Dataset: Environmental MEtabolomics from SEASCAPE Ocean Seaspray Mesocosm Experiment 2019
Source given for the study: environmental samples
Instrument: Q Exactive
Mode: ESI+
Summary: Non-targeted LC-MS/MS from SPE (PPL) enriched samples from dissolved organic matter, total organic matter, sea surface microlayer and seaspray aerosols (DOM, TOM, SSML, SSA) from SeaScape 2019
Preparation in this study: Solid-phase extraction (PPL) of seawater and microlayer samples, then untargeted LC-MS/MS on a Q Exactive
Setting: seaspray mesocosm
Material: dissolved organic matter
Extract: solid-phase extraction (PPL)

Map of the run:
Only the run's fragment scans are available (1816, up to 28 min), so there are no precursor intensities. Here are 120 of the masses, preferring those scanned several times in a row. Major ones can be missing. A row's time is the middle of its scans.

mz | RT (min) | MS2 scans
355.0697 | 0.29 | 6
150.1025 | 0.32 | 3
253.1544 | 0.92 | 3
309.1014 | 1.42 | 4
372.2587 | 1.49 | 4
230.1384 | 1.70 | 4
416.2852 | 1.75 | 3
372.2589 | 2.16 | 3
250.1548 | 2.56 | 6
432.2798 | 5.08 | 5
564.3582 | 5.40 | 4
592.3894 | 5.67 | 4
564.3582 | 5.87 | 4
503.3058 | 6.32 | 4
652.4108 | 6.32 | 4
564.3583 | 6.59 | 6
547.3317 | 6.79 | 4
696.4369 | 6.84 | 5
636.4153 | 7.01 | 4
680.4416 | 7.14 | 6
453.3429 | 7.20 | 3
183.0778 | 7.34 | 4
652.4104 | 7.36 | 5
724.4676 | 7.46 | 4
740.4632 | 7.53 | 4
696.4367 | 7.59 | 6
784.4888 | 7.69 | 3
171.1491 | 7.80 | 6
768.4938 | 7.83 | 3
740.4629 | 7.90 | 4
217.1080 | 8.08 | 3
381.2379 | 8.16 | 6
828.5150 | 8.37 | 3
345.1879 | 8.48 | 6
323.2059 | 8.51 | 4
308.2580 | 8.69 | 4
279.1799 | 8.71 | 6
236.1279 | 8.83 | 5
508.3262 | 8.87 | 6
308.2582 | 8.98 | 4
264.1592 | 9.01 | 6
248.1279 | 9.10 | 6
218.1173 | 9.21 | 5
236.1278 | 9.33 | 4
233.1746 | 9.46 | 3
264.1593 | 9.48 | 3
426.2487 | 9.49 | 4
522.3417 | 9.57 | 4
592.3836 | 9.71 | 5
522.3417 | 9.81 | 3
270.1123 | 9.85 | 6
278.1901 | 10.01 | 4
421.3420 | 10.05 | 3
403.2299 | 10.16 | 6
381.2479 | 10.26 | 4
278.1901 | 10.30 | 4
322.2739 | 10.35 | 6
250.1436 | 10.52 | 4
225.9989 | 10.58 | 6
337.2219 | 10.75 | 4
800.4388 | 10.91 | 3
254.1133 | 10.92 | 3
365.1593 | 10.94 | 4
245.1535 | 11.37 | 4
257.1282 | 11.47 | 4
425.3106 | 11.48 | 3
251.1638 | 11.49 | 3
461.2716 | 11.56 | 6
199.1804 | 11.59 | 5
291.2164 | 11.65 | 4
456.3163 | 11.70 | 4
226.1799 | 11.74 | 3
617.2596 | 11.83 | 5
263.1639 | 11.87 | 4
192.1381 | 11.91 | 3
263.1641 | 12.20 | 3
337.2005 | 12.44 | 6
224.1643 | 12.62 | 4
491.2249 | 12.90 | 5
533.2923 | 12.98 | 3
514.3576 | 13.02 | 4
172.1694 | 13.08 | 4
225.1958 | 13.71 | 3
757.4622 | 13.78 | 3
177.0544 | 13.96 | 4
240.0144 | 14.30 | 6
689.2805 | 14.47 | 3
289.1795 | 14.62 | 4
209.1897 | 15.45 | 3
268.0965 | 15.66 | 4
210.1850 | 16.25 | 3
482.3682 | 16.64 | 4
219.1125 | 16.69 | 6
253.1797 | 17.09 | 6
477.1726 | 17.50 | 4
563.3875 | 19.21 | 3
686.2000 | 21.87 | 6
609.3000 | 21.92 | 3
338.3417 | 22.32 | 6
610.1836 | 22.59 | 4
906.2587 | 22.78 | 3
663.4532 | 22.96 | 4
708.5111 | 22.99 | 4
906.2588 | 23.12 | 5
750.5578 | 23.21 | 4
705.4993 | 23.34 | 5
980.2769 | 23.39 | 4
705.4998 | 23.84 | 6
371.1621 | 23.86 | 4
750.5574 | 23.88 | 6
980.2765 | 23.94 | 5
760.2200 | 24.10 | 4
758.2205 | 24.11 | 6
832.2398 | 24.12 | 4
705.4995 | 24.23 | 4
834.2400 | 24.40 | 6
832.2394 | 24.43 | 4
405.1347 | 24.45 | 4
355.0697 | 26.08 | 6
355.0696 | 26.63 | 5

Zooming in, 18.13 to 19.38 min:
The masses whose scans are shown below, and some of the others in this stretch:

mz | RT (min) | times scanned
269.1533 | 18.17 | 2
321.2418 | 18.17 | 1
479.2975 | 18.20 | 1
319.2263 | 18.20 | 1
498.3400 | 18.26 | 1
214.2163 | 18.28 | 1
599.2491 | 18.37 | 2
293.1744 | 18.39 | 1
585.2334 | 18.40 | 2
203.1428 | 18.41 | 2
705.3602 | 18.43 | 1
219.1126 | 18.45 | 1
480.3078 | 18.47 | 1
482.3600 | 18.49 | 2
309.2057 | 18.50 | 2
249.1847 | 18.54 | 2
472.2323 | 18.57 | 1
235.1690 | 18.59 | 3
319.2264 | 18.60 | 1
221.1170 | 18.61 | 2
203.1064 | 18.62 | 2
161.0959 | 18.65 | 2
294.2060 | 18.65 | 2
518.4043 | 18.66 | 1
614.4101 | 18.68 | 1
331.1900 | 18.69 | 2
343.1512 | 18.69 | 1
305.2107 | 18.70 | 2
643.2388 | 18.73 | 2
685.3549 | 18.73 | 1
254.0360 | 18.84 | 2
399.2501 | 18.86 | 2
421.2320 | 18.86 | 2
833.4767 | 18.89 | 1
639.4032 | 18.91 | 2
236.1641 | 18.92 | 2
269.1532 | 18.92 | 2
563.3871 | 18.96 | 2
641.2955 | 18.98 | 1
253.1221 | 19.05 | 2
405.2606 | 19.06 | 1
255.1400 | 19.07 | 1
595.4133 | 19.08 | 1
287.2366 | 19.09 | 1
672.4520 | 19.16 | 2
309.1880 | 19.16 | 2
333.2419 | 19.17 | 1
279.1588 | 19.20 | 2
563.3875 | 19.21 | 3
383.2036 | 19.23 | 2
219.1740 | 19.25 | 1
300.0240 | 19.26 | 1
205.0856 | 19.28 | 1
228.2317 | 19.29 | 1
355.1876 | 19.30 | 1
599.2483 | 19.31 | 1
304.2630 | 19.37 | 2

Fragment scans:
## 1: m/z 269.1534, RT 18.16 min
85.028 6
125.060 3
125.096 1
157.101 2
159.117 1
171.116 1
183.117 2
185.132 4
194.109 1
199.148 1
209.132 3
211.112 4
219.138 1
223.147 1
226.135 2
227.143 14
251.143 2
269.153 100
Ion formula C18H21O2+; adduct and structure open.
Peaks: 269.153: precursor; 251.143: C18H19O+ (H2O lost); 227.143: C16H19O+ (C2H2O lost); 226.135: C16H18O+•; 223.147: C17H19+ (CH2O2 lost); 219.138: C14H19O2+ (C4H2 lost); 211.112: C15H15O+ (C3H6O lost); 209.132: C16H17+ (C2H4O2 lost); 199.148: C15H19+ (C3H2O2 lost); 185.132: C14H17+ (C4H4O2 lost); 183.117: C14H15+ (C4H6O2 lost); 171.116: C13H15+ (C5H6O2 lost); 159.117: C12H15+ (C6H6O2 lost); 157.101: C12H13+ (C6H8O2 lost); 125.096: C8H13O+ (C10H8O lost); 125.060: C7H9O2+ (C11H12 lost); 85.028: C4H5O2+ (C14H16 lost)

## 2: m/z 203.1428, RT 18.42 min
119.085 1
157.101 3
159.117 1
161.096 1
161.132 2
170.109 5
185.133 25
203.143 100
Ion formula C14H19O+; adduct and structure open.
Peaks: 203.143: precursor; 185.133: C14H17+ (H2O lost); 170.109: C13H14+•; 161.132: C12H17+ (C2H2O lost); 157.101: C12H13+ (C2H6O lost); 119.085: C9H11+ (C5H8O lost)

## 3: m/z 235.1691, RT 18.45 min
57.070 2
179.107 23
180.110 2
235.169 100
Best structure, with high confidence: 3,5-Ditert-butyl-4-hydroxybenzaldehyde, CC(C)(C)c1cc(C=O)cc(C(C)(C)C)c1O (C15H22O2, [M+H]+).
Possible structures for C15H22O2 [M+H]+ (probability): 0.91 3,5-Ditert-butyl-4-hydroxybenzaldehyde, CC(C)(C)c1cc(C=O)cc(C(C)(C)C)c1O; 0.05 3,5-Di-tert-butylsalicylaldehyde, CC(C)(C)c1cc(C=O)c(O)c(C(C)(C)C)c1; 0.04 other
Peaks: 235.169: precursor; 179.107: C11H15O2+ (C4H8 lost); 57.070: C4H9+ (C11H14O2 lost)

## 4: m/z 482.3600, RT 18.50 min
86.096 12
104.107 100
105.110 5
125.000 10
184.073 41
[M+H]+ of LPC O-16:0, C24H52NO6P; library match, given at the level the spectrum supports.
Peaks: 184.073: C5H15NO4P+; 125.000: C2H6O4P+; 104.107: C5H14NO+; 86.096: C5H12N+

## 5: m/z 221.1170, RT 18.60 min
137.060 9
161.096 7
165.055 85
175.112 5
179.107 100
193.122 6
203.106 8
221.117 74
Ion formula C13H17O3+; adduct and structure open.
Peaks: 221.117: precursor; 203.106: C13H15O2+ (H2O lost); 193.122: C12H17O2+ (CO lost); 179.107: C11H15O2+ (C2H2O lost); 175.112: C12H15O+ (CH2O2 lost); 165.055: C9H9O3+ (C4H8 lost); 161.096: C11H13O+ (C2H4O2 lost); 137.060: C8H9O2+ (C5H8O lost)

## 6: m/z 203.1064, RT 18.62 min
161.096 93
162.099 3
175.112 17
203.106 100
Ion formula C13H15O2+; adduct and structure open.
Peaks: 203.106: precursor; 175.112: C12H15O+ (CO lost); 161.096: C11H13O+ (C2H2O lost)

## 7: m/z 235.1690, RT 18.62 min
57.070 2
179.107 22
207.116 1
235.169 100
Likely formula C15H22O2 ([M+H]+, ion C15H23O2+).
Possible structures for C15H22O2 [M+H]+ (probability): 0.47 CCc1ccc(C(=O)OC(CC)C(C)C)cc1; 0.04 butyl 4-tert-butylbenzoate, CCCCOC(=O)c1ccc(C(C)(C)C)cc1; 0.49 other
Peaks: 235.169: precursor; 179.107: C11H15O2+ (C4H8 lost); 57.070: C4H9+ (C11H14O2 lost)

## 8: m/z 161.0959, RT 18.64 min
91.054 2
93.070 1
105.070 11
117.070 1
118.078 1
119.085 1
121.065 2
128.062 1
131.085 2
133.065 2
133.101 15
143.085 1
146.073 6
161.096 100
Ion formula C11H13O+; adduct and structure open.
Peaks: 161.096: precursor; 146.073: C10H10O+•; 143.085: C11H11+ (H2O lost); 133.101: C10H13+ (CO lost); 133.065: C9H9O+ (C2H4 lost); 131.085: C10H11+ (CH2O lost); 121.065: C8H9O+ (C3H4 lost); 117.070: C9H9+ (C2H4O lost); 105.070: C8H9+ (C3H4O lost); 93.070: C7H9+ (C4H4O lost); 91.054: C7H7+ (C4H6O lost)

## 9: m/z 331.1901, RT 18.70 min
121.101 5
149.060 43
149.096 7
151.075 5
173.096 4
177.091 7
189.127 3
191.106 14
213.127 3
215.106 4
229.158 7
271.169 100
Ion formula C20H27O4+; adduct and structure open.
Peaks: 271.169: C18H23O2+ (C2H4O2 lost); 229.158: C16H21O+ (C4H6O3 lost); 191.106: C12H15O2+ (C8H12O2 lost); 177.091: C11H13O2+ (C9H14O2 lost); 151.075: C9H11O2+ (C11H16O2 lost); 149.096: C10H13O+ (C10H14O3 lost); 149.060: C9H9O2+ (C11H18O2 lost); 121.101: C9H13+

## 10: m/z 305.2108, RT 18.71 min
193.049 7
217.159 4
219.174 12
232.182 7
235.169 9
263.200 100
Ion formula C19H29O3+; adduct and structure open.
Peaks: 263.200: C17H27O2+ (C2H2O lost); 235.169: C15H23O2+ (C4H6O lost); 219.174: C15H23O+ (C4H6O2 lost)

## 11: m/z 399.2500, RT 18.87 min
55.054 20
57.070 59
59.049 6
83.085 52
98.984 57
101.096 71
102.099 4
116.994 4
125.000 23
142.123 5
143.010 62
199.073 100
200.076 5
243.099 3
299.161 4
C18H39O7P, seen as [M+H]+. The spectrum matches Tri(butoxyethyl)phosphate, CCCCOCCOP(=O)(OCCOCCCC)OCCOCCCC (MSI level 2). Isomers are not excluded.
Peaks: 299.161: C12H28O6P+ (C6H12O lost); 243.099: C8H20O6P+ (C10H20O lost); 199.073: C6H16O5P+; 143.010: C2H8O5P+; 125.000: C2H6O4P+; 101.096: C6H13O+; 98.984: H4O4P+; 83.085: C6H11+; 59.049: C3H7O+; 57.070: C4H9+; 55.054: C4H7+

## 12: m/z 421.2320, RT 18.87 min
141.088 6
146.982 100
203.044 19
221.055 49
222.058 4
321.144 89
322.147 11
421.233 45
Comes out with scan 11, and the two masses fit one molecule, C18H39O7P, as [M+H]+ there and [M+Na]+ here. So this ion is probably C18H39NaO7P+.
Possible structures for C18H39O7P [M+Na]+ (probability): 0.17 Tri(butoxyethyl)phosphate, CCCCOCCOP(=O)(OCCOCCCC)OCCOCCCC; 0.83 other
Peaks: 421.233: precursor; 321.144: C12H27NaO6P+ (C6H12O lost); 221.055: C6H15NaO5P+; 203.044: C6H13NaO4P+; 146.982: C2H5NaO4P+; 141.088: C6H14NaO2+

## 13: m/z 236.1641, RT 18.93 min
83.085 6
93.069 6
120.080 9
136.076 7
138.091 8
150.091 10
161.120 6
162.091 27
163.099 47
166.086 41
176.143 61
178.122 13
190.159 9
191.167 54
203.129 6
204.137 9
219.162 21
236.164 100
Likely formula C14H21NO2 ([M+H]+, ion C14H22NO2+).
Peaks: 236.164: precursor; 219.162: C14H21NO+•; 204.137: C13H18NO+ (CH4O lost); 191.167: C13H21N+•; 190.159: C13H20N+ (CH2O2 lost); 178.122: C11H16NO+ (C3H6O lost); 176.143: C12H18N+ (C2H4O2 lost); 166.086: C9H12NO2+ (C5H10 lost); 163.099: C10H13NO+•; 162.091: C10H12NO+ (C4H10O lost); 161.120: C11H15N+•; 150.091: C9H12NO+ (C5H10O lost); 138.091: C8H12NO+ (C6H10O lost); 136.076: C8H10NO+ (C6H12O lost); 120.080: C8H10N+ (C6H12O2 lost); 93.069: C7H9+ (C7H13NO2 lost); 83.085: C6H11+ (C8H11NO2 lost)

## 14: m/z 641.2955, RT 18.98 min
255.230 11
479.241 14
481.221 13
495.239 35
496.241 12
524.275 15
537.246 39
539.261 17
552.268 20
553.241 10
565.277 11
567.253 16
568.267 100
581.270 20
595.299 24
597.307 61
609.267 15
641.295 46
Likely formula C36H40N4O7 ([M+H]+, ion C36H41N4O7+). Likely class: Tetrapyrroles and derivatives.
Possible structures for C36H40N4O7 [M+H]+ (probability): 0.04 CCC1c2cc3[nH]c4c(c3C)C(=O)C(O)(C(=O)OC)c4c3nc(cc4[nH]c(cc(n2)C1C)c(C(C)=O)c4C)C(C)C3CCC(=O)OC; 0.03 CCC1=C(C)C2=CC3=NC(=C(C)C3=CO)C=C3NC(=C(CC(=O)OC)C4=NC(=CC1=N2)C(C)=C4C(=O)OC)C(CCC(=O)OC)C3C; 0.03 CCC1=C(C)C2=NC1=CC1=NC(=C(CC(=O)OC)C3=NC(=CC4=NC(=C2)C(C(C)O)=C4C)C(C)C3CCC(=O)OC)C(C(=O)O)=C1C (in silico); 0.90 other
Peaks: 641.295: precursor; 597.307: C35H41N4O5+ (CO2 lost); 552.268: C30H38N3O7+ (C6H3N lost); 539.261: C29H37N3O7+•; 537.246: C29H35N3O7+•

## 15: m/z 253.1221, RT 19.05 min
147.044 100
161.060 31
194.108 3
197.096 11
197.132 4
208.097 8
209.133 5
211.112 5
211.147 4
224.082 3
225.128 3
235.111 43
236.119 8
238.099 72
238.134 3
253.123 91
Ion formula C17H17O2+; adduct and structure open.
Peaks: 253.123: precursor; 238.099: C16H14O2+•; 235.111: C17H15O+ (H2O lost); 211.112: C15H15O+ (C2H2O lost); 209.133: C16H17+ (CO2 lost); 197.132: C15H17+ (C2O2 lost); 197.096: C14H13O+ (C3H4O lost); 161.060: C10H9O2+ (C7H8 lost); 147.044: C9H7O2+ (C8H10 lost)

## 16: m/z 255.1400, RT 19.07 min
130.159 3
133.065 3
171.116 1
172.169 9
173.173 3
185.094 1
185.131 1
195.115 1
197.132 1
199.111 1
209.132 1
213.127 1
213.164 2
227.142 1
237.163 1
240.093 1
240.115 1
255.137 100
Ion formula probably C17H19O2+.

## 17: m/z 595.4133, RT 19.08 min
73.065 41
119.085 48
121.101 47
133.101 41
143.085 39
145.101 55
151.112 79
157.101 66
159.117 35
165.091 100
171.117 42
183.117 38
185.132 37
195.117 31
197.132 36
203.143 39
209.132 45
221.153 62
Tentative formulas, best first: C41H55O3+ 0.81; C33H59N2O5S+ 0.10. The first would be C41H54O3 as [M+H]+. If C41H55O3+: peaks explained: 221.153 C14H21O2+, 209.132 C16H17+, 203.143 C14H19O+, 197.132 C15H17+, 195.117 C15H15+, 185.132 C14H17+, 183.117 C14H15+, 171.117 C13H15+, 165.091 C10H13O2+, 159.117 C12H15+, 157.101 C12H13+, 151.112 C10H15O+, 145.101 C11H13+, 143.085 C11H11+, 133.101 C10H13+, 121.101 C9H13+, 119.085 C9H11+, 73.065 C4H9O+. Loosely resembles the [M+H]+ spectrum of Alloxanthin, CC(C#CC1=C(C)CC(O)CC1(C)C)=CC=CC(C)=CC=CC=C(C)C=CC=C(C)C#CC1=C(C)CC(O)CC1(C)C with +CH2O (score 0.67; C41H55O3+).

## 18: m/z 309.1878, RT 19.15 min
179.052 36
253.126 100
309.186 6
Ion formula probably C18H29O2S+.
Peaks: 309.186: precursor; 253.126: C14H21O2S+ (C4H8 lost); 179.052: C10H11OS+ (C8H18O lost)

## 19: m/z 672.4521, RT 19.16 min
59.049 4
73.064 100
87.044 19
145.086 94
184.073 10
Likely formula C32H62O13 ([M+NH4]+, ion C32H66NO13+).
Peaks: 145.086: C7H13O3+; 87.044: C4H7O2+; 73.064: C4H9O+

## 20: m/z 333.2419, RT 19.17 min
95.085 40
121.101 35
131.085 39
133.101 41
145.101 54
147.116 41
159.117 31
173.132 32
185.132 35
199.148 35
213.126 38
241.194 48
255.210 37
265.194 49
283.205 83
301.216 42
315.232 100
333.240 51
Ion formula C21H33O3+; adduct and structure open.
Peaks: 333.240: precursor; 315.232: C21H31O2+ (H2O lost); 301.216: C20H29O2+ (CH4O lost); 283.205: C20H27O+; 265.194: C20H25+; 255.210: C19H27+ (C2H6O3 lost); 241.194: C18H25+ (C3H8O3 lost); 199.148: C15H19+ (C6H14O3 lost); 185.132: C14H17+ (C7H16O3 lost); 173.132: C13H17+ (C8H16O3 lost); 159.117: C12H15+ (C9H18O3 lost); 147.116: C11H15+ (C10H18O3 lost); 145.101: C11H13+ (C10H20O3 lost); 133.101: C10H13+; 131.085: C10H11+; 121.101: C9H13+; 95.085: C7H11+

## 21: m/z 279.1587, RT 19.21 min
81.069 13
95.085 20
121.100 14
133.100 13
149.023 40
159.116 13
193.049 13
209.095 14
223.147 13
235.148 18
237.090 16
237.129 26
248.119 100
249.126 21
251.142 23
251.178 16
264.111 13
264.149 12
Ion formula C16H23O4+; adduct and structure open. A better scan would help confirm this.

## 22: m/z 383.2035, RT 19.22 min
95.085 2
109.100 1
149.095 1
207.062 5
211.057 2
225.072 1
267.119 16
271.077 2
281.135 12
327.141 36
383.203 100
Likely Tributyl citrate, CCCCOC(=O)CC(O)(CC(=O)OCCCC)C(=O)OCCCC (C18H32O7, [M+Na]+).
Possible structures for C18H32O7 [M+Na]+ (probability): 0.87 Tributyl citrate, CCCCOC(=O)CC(O)(CC(=O)OCCCC)C(=O)OCCCC; 0.06 tris(2-methylpropyl) 2-hydroxypropane-1,2,3-tricarboxylate, CC(C)COC(=O)CC(O)(CC(=O)OCC(C)C)C(=O)OCC(C)C; 0.07 other
Peaks: 383.203: precursor; 327.141: C14H24NaO7+ (C4H8 lost); 281.135: C13H22NaO5+ (C5H10O2 lost); 267.119: C12H20NaO5+ (C6H12O2 lost); 211.057: C8H12NaO5+ (C10H20O2 lost); 207.062: C9H12NaO4+ (C9H20O3 lost); 95.085: C7H11+

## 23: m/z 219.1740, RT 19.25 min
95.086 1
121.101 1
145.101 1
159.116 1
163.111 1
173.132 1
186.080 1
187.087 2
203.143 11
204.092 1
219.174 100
Ion formula C15H23O+; adduct and structure open.
Peaks: 219.174: precursor; 203.143: C14H19O+ (CH4 lost); 173.132: C13H17+ (C2H6O lost); 163.111: C11H15O+ (C4H8 lost); 159.116: C12H15+ (C3H8O lost); 145.101: C11H13+ (C4H10O lost); 121.101: C9H13+ (C6H10O lost); 95.086: C7H11+ (C8H12O lost)

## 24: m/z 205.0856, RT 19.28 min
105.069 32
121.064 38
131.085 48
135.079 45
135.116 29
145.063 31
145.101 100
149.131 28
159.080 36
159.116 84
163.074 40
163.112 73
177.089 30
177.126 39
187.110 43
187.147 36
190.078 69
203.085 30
Ion formula probably C12H13O3+. A better scan would help confirm this.

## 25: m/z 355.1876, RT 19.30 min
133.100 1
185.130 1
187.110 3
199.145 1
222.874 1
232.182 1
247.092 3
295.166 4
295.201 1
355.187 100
Likely formula C20H28O4 ([M+Na]+, ion C20H28NaO4+).
Possible structures for C20H28O4 [M+Na]+ (probability): 0.16 CC(=O)OC1CCC2C3CCC4=CC(=O)CCC4(O)C3CCC12C; 0.04 C=CC(O)C#CC#CC(O)C=CCCCCCCCCOC(C)=O; 0.04 CC(=O)C=CC=C(C)C=C=C1C(C)(C)CC(OC(C)=O)CC1(C)O; 0.04 CC(=O)OC1CCC2C3CCC4=CC(=O)C(O)CC4C3CCC12C; 0.03 CC(=O)OC1CCC2=C3CCC4(C)C(=O)CCC4C3C(O)C2(C)C1; 0.69 other
Peaks: 355.187: precursor; 295.166: C18H24NaO2+ (C2H4O2 lost); 232.182: C16H24O+•; 187.110: C11H16NaO+ (C9H12O3 lost); 133.100: C10H13+

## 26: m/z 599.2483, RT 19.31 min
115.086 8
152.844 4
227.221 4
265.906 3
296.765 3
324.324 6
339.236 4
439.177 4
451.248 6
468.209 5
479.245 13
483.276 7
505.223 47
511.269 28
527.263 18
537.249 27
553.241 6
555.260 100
Likely formula C33H34N4O7 ([M+H]+, ion C33H35N4O7+). Likely class: Tetrapyrroles and derivatives.
Peaks: 555.260: C32H35N4O5+ (CO2 lost); 537.249: C32H33N4O4+ (CH2O3 lost); 527.263: C31H35N4O4+ (C2O3 lost); 511.269: C31H35N4O3+ (C2O4 lost); 505.223: C31H29N4O3+ (C2H6O4 lost); 483.276: C30H35N4O2+ (C3O5 lost); 479.245: C32H33NO3+•; 115.086: C5H11N2O+

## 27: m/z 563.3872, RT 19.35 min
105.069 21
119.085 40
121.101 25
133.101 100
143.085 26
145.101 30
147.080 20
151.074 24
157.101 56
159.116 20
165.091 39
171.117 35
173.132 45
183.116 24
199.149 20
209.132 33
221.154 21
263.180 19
Likely formula C40H50O2 ([M+H]+, ion C40H51O2+).
Peaks: 263.180: C20H23+; 221.154: C14H21O2+; 209.132: C16H17+; 183.116: C14H15+; 173.132: C13H17+; 171.117: C13H15+; 165.091: C10H13O2+; 159.116: C12H15+; 157.101: C12H13+; 151.074: C9H11O2+; 147.080: C10H11O+; 145.101: C11H13+; 143.085: C11H11+; 133.101: C10H13+; 121.101: C9H13+; 119.085: C9H11+; 105.069: C8H9+

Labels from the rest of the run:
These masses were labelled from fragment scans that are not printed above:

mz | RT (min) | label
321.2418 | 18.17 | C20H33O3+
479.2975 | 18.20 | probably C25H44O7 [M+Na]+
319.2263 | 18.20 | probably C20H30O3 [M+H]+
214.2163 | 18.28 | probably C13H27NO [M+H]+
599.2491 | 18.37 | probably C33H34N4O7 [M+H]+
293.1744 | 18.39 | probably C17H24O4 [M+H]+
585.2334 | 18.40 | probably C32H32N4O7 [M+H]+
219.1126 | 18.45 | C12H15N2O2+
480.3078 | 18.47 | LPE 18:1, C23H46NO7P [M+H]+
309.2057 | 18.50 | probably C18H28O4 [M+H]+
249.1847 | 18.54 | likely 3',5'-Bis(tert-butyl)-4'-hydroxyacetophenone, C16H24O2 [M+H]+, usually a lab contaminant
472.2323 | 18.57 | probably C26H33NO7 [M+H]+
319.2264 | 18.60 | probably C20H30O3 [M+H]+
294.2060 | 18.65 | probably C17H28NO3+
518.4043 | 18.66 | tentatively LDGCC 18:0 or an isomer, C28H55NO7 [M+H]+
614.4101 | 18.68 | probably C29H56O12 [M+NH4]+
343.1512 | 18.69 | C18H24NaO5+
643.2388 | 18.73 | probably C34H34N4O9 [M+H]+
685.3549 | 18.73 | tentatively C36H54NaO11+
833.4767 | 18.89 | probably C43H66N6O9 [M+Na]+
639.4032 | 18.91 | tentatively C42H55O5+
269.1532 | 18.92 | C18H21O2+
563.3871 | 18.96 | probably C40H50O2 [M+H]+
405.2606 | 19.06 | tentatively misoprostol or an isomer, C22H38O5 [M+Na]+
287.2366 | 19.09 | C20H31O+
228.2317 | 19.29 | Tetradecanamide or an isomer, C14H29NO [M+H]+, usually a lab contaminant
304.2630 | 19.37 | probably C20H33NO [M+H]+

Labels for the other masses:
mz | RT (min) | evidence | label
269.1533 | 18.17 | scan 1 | C18H21O2+
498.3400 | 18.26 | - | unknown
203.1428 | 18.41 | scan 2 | C14H19O+
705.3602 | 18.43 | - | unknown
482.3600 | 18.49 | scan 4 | putatively LPC O-16:0, C24H52NO6P [M+H]+
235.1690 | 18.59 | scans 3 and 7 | 3,5-Ditert-butyl-4-hydroxybenzaldehyde, C15H22O2 [M+H]+, usually a lab contaminant
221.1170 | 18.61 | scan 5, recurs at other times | C13H17O3+ (perhaps background, or a peak's tail)
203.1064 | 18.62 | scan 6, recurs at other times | C13H15O2+ (perhaps background, or a peak's tail)
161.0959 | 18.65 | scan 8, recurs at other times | C11H13O+ (perhaps background, or a peak's tail)
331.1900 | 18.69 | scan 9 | C20H27O4+
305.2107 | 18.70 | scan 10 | C19H29O3+
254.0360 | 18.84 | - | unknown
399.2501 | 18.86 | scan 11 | putatively Tri(butoxyethyl)phosphate, C18H39O7P [M+H]+, usually a lab contaminant
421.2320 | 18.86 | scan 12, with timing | probably [M+Na]+ of the molecule that gives 399.2501 (putatively Tri(butoxyethyl)phosphate), usually a lab contaminant
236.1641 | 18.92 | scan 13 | probably C14H21NO2 [M+H]+
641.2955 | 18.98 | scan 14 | probably C36H40N4O7 [M+H]+
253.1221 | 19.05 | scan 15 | C17H17O2+
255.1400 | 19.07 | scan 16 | tentatively C17H19O2+
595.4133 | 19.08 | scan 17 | unknown
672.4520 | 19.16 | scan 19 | probably C32H62O13 [M+NH4]+
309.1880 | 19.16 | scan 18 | tentatively C18H29O2S+
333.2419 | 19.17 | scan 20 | C21H33O3+
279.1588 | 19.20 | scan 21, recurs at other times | probably C16H23O4+ (perhaps background, or a peak's tail)
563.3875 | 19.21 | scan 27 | probably C40H50O2 [M+H]+
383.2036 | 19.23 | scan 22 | likely Tributyl citrate, C18H32O7 [M+Na]+, usually a lab contaminant
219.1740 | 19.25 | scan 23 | C15H23O+
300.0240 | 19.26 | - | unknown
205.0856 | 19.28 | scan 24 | tentatively C12H13O3+
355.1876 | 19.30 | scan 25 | probably C20H28O4 [M+Na]+
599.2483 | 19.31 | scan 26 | probably C33H34N4O7 [M+H]+

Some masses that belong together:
- At 18.86 min, 2 masses probably come from one molecule, putatively Tri(butoxyethyl)phosphate (C18H39O7P), usually a lab contaminant: 399.2501 [M+H]+ and 421.2320 [M+Na]+.